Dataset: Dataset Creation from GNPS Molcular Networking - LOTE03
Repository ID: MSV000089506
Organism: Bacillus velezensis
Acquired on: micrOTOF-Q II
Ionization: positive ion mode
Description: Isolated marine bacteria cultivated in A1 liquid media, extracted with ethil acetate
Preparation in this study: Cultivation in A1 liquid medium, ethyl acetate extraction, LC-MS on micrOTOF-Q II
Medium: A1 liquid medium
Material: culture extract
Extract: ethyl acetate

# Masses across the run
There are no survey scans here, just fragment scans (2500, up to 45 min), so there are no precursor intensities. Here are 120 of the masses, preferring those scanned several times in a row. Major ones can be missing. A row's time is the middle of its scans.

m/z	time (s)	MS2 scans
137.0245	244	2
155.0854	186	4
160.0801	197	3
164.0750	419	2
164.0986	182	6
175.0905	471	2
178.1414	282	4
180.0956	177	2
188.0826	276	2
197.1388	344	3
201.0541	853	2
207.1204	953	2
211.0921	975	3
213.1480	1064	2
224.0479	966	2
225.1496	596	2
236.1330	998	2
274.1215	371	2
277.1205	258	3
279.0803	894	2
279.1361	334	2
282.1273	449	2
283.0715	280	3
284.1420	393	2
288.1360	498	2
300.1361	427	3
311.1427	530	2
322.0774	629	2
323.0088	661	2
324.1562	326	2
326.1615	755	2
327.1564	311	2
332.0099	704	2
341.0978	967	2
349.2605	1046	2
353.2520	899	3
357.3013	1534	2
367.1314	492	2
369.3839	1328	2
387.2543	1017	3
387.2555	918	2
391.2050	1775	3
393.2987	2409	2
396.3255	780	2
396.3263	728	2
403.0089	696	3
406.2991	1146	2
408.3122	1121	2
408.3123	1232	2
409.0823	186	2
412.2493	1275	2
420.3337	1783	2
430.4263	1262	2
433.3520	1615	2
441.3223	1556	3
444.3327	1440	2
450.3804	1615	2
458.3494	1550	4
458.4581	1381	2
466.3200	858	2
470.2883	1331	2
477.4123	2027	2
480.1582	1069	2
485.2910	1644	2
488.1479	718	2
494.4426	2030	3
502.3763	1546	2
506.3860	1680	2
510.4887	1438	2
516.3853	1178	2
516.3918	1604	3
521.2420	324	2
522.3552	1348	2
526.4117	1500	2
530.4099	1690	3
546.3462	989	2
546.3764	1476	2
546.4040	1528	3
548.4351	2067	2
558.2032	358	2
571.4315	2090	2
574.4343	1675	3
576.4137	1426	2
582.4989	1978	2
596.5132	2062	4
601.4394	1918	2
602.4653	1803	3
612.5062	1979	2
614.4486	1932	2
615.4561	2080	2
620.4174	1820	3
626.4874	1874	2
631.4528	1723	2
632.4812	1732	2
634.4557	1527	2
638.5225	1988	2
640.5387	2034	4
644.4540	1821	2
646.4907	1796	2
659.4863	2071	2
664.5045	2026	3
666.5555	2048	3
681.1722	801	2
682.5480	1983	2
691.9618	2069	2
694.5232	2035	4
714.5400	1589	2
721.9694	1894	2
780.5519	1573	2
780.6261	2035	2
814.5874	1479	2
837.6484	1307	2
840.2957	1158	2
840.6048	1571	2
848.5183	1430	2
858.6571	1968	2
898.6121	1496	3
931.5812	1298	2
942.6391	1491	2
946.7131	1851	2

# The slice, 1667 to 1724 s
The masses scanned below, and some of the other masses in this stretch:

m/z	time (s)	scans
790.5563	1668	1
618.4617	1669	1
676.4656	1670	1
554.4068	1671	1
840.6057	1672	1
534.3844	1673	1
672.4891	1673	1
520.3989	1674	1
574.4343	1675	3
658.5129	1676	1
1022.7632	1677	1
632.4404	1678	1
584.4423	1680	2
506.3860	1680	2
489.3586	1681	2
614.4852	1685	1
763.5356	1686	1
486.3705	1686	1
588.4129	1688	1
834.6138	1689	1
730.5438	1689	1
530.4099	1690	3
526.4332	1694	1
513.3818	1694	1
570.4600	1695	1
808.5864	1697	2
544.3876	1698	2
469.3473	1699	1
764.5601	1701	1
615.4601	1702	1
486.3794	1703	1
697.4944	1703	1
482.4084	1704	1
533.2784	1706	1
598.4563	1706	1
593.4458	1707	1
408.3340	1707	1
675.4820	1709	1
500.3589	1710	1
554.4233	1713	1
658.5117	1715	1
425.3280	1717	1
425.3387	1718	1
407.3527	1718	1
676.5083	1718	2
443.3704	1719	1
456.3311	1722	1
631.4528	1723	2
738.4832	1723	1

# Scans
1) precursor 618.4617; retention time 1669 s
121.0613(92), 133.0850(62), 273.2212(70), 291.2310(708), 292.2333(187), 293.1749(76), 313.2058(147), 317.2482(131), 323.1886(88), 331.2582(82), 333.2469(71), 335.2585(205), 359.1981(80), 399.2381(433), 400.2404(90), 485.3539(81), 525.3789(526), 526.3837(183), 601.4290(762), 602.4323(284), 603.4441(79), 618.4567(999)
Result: C33H64NO9+; most likely C33H60O9 as [M+NH4]+. No structure assigned. (p = 0.81).
Peaks:
273.2212: C19H29O+
291.2310: C19H31O2+
293.1749: C17H25O4+
313.2058: C20H27NO2+•
317.2482: C21H33O2+
323.1886: C21H25NO2+•
335.2585: C21H35O3+
485.3539: C30H47NO4+•
525.3789: C30H53O7+
601.4290: C33H61O9+
618.4567: C33H64NO9+ (precursor)

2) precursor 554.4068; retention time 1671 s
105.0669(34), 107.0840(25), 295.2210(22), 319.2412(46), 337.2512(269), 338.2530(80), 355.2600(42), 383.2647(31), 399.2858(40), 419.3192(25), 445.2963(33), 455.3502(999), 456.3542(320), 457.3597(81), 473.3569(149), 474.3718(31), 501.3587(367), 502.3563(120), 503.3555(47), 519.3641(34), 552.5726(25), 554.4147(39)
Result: Ion formula probably C31H56NO7+. (p = 0.83).
Peaks:
455.3502: C30H47O3+
501.3587: C31H49O5+
502.3563: C30H48NO5+

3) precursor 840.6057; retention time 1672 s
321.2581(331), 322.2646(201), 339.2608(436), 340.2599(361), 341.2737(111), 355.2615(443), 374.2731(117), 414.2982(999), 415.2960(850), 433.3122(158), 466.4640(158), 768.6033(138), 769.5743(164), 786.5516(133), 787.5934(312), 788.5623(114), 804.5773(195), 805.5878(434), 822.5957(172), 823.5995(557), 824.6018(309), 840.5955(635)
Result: Precursor loses H2O to 822.5957, 2 H2O to 804.5773.

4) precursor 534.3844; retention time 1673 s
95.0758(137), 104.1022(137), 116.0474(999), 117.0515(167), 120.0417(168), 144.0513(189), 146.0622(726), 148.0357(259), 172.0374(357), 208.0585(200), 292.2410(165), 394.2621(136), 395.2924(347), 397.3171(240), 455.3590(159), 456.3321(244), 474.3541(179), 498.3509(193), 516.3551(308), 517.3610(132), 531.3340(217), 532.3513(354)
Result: No confident match or formula.

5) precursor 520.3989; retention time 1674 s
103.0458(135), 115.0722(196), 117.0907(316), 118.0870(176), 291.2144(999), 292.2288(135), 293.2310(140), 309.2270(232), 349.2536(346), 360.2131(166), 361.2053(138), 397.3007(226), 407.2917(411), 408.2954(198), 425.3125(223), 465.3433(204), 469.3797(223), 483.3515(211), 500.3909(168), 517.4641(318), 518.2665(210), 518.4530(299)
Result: Precursor loses HF to 500.3909. By mass alone: 118.0870 C5H12NO2+.

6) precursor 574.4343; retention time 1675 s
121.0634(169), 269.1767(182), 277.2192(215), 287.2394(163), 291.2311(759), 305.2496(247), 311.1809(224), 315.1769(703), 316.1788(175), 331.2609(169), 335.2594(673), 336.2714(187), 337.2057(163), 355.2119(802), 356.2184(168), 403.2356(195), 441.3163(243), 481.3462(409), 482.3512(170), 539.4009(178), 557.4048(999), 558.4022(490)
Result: Ion formula probably C31H60NO8+.

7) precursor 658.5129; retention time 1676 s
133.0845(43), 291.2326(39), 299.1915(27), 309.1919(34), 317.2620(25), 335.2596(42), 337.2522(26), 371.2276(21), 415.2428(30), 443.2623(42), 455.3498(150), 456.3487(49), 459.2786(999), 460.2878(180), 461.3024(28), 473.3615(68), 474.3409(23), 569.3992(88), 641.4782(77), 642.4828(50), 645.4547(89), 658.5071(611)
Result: Ion formula probably C33H72NO11+. The call may need more than this one scan. (p = 0.67).
Peaks:
335.2596: C21H35O3+
459.2786: C20H43O11+
642.4828: C32H68NO11+
658.5071: C33H72NO11+ (precursor)
Structure candidates for C33H68O11 [M+NH4]+, most likely first:
C13-Alcohol-10-ethoxylate, CCCCCCCCCCCCCOCCOCCOCCOCCOCCOCCOCCOCCOCCOCCO 0.26
CC(C)CCCCCCCCCCOCCOCCOCCOCCOCCOCCOCCOCCOCCOCCO 0.07
none of these 0.67

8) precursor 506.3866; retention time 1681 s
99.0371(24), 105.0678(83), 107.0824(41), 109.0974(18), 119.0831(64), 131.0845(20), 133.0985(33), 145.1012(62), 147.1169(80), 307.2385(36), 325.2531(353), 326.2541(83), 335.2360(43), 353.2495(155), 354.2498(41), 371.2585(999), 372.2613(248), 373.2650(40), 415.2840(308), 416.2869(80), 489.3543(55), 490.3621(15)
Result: By mass alone: 147.1169 C11H15+, 145.1012 C11H13+.

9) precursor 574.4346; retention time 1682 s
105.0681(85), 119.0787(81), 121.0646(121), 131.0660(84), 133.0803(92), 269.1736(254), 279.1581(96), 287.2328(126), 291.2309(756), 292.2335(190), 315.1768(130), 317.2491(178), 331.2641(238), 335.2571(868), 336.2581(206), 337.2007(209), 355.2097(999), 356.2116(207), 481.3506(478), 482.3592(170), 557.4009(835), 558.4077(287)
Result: Ion formula probably C31H60NO8+.

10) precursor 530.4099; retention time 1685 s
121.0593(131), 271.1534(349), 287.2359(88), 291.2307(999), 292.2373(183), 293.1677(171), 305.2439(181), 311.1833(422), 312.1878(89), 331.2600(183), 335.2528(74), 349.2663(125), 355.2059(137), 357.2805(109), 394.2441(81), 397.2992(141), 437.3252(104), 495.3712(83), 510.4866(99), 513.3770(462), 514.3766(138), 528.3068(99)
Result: Ion formula probably C29H56NO7+. (p = 0.78).
Peaks:
271.1534: C14H23O5+
287.2359: C20H31O+
291.2307: C19H31O2+
397.2992: C26H39NO2+•
437.3252: C26H45O5+
495.3712: C29H51O6+
513.3770: C29H53O7+
514.3766: C28H52NO7+

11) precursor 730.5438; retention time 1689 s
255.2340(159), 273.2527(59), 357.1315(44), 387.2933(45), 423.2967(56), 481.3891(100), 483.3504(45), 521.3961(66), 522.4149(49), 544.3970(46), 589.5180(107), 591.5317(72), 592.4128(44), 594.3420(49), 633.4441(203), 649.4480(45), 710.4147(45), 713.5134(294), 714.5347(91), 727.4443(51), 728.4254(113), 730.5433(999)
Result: [M+H]+ of PE 35:2, C40H76NO8P (rule-based lipid annotation). Only the total of carbons and double bonds is known.
Peaks:
255.2340: C16H31O2+
481.3891: C29H53O5+
483.3504: C27H50NO4P+•
521.3961: C28H58O6P+
522.4149: C31H56NO5+
544.3970: C26H59NO8P+
589.5180: C38H69O4+
713.5134: C40H74O8P+
730.5433: C40H77NO8P+ (precursor)

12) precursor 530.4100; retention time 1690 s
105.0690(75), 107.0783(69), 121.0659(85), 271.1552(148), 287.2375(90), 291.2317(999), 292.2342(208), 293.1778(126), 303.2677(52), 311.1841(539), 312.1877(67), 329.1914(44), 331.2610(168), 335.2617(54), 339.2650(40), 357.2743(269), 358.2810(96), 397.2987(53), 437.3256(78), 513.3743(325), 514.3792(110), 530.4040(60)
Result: Ion formula probably C29H56NO7+.

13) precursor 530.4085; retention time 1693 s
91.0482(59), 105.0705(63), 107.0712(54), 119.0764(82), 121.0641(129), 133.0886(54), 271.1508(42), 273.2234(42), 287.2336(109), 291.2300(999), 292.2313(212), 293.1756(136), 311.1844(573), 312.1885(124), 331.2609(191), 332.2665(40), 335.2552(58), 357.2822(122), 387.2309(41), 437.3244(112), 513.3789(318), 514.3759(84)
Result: Ion formula probably C29H56NO7+. (p = 0.78).
Peaks:
105.0705: C8H9+
107.0712: C4H11O3+
121.0641: C8H9O+
273.2234: C19H29O+
291.2300: C19H31O2+
437.3244: C26H45O5+
513.3789: C29H53O7+
514.3759: C28H52NO7+

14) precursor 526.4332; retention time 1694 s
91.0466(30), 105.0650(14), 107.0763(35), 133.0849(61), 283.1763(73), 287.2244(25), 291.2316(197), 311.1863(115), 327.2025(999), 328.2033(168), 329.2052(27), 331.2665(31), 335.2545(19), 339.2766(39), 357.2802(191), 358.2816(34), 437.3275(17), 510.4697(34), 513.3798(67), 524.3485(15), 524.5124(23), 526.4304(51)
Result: Ion formula probably C27H60NO8+. A better scan would help confirm this. (p = 0.81).
Peaks:
283.1763: C12H27O7+
327.2025: C14H31O8+
526.4304: C27H60NO8+ (precursor)

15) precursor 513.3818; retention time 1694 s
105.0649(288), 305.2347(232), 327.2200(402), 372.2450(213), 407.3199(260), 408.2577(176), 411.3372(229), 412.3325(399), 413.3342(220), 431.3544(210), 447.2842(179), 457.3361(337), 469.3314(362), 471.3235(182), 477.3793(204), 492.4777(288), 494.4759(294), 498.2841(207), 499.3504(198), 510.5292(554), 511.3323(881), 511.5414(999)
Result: Ion formula probably C29H53O7+. Another ion of the same compound would help confirm this. Some main peaks are unassigned, so the spectrum may be mixed.

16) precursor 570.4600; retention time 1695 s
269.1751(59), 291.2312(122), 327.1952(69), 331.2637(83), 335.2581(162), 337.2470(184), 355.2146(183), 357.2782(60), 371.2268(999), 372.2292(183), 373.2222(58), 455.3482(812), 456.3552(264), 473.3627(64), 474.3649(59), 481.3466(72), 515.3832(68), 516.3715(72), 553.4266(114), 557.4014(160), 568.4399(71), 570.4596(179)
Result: Ion formula probably C29H64NO9+. A better scan would help confirm this.

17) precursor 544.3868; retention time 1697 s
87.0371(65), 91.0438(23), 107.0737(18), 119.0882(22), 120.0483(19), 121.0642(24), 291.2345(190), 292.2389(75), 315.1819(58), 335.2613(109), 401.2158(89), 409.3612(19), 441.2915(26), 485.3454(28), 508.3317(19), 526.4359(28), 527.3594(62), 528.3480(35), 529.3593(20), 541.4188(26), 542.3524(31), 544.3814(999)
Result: Precursor loses NH3 to 527.3594.

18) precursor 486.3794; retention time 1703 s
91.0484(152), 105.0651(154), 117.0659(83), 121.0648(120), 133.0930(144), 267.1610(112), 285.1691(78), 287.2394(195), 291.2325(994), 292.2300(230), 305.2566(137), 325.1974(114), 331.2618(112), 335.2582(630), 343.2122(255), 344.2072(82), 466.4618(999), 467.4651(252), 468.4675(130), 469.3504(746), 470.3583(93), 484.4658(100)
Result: Precursor loses NH3 to 469.3504. By mass alone: 105.0651 C3H9N2O2+.

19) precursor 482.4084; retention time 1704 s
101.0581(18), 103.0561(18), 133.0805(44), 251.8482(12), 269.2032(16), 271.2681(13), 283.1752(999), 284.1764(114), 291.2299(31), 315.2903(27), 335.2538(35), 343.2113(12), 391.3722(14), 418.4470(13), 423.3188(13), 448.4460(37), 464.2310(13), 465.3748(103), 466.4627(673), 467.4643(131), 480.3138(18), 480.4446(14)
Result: The ion is C25H56NO7+. A better scan would help confirm this.

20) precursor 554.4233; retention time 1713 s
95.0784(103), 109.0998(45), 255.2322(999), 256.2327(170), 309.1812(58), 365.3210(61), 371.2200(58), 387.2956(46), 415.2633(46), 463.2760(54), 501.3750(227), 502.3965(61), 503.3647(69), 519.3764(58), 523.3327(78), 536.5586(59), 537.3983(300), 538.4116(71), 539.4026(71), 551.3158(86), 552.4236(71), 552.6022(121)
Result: Candidate ion formulas, none certain: C30H56N3O6+, score 0.11.

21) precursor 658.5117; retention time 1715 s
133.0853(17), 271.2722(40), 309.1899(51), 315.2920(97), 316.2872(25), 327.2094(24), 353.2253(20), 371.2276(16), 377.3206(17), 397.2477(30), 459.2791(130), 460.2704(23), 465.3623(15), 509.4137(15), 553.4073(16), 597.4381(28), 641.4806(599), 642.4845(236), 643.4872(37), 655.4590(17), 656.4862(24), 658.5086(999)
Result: The ion is C33H72NO11+. (p = 0.97).
Peaks:
309.1899: C14H29O7+
316.2872: C18H38NO3+
459.2791: C20H43O11+
641.4806: C33H69O11+
658.5086: C33H72NO11+ (precursor)

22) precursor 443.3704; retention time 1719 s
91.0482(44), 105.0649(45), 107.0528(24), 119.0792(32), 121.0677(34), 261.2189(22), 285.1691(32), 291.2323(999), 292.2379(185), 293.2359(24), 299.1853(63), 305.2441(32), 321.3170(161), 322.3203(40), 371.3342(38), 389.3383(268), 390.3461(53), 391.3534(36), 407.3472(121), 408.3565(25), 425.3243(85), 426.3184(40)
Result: Precursor loses 2 H2O to 407.3472, 3 H2O to 389.3383.

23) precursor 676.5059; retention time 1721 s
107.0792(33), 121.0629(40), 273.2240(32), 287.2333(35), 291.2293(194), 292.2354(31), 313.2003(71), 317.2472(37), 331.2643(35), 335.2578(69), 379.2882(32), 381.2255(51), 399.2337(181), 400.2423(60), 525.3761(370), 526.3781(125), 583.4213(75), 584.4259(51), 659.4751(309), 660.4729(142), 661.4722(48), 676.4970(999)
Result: Ion formula probably C36H70NO10+.

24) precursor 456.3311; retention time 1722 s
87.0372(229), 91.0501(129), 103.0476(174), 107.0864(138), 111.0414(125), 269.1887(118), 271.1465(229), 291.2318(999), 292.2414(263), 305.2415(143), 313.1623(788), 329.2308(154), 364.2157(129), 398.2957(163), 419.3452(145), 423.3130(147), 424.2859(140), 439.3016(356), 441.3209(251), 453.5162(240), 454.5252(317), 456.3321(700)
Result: Precursor loses NH3 to 439.3016. By mass alone: 107.0864 C8H11+.

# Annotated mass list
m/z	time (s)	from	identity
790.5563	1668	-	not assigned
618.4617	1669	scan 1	probably C33H60O9 [M+NH4]+
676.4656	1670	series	likely an ethoxylated polymer, one of a series 44.026 Da apart in neutral mass
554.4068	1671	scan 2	tentatively C31H56NO7+
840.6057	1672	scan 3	not assigned
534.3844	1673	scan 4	not assigned
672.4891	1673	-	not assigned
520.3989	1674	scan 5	not assigned
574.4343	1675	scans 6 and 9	tentatively C31H60NO8+
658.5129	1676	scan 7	tentatively C33H72NO11+, in a PEG-type series, so probably a contaminant
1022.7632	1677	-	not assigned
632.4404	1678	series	likely an ethoxylated polymer, one of a series 44.026 Da apart in neutral mass
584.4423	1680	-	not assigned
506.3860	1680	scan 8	not assigned
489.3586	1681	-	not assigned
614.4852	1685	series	likely an ethoxylated polymer, one of a series 44.026 Da apart in neutral mass
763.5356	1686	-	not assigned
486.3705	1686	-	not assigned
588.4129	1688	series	likely an ethoxylated polymer, one of a series 44.026 Da apart in neutral mass
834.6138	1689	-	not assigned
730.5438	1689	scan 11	PE 35:2, C40H76NO8P [M+H]+
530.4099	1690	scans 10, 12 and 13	tentatively C29H56NO7+
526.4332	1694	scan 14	tentatively C27H60NO8+, in a PEG-type series, so probably a contaminant
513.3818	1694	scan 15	tentatively C29H53O7+ (the spectrum may be mixed)
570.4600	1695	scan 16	tentatively C29H64NO9+, in a PEG-type series, so probably a contaminant
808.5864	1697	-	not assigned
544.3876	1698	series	likely an ethoxylated polymer, one of a series 44.026 Da apart in neutral mass
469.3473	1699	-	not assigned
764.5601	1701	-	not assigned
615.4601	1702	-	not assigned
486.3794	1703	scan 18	not assigned
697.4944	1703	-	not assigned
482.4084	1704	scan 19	probably C25H56NO7+, in a PEG-type series, so probably a contaminant
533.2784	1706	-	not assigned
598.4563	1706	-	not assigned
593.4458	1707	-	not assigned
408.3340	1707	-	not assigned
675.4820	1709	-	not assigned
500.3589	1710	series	likely an ethoxylated polymer, one of a series 44.026 Da apart in neutral mass
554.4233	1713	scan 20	not assigned
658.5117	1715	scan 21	C33H72NO11+, in a PEG-type series, so probably a contaminant
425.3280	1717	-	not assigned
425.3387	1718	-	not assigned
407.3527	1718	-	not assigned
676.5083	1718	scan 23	tentatively C36H70NO10+
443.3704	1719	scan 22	not assigned
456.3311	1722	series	likely an ethoxylated polymer, one of a series 44.026 Da apart in neutral mass
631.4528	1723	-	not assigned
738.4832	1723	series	likely an ethoxylated polymer, one of a series 44.026 Da apart in neutral mass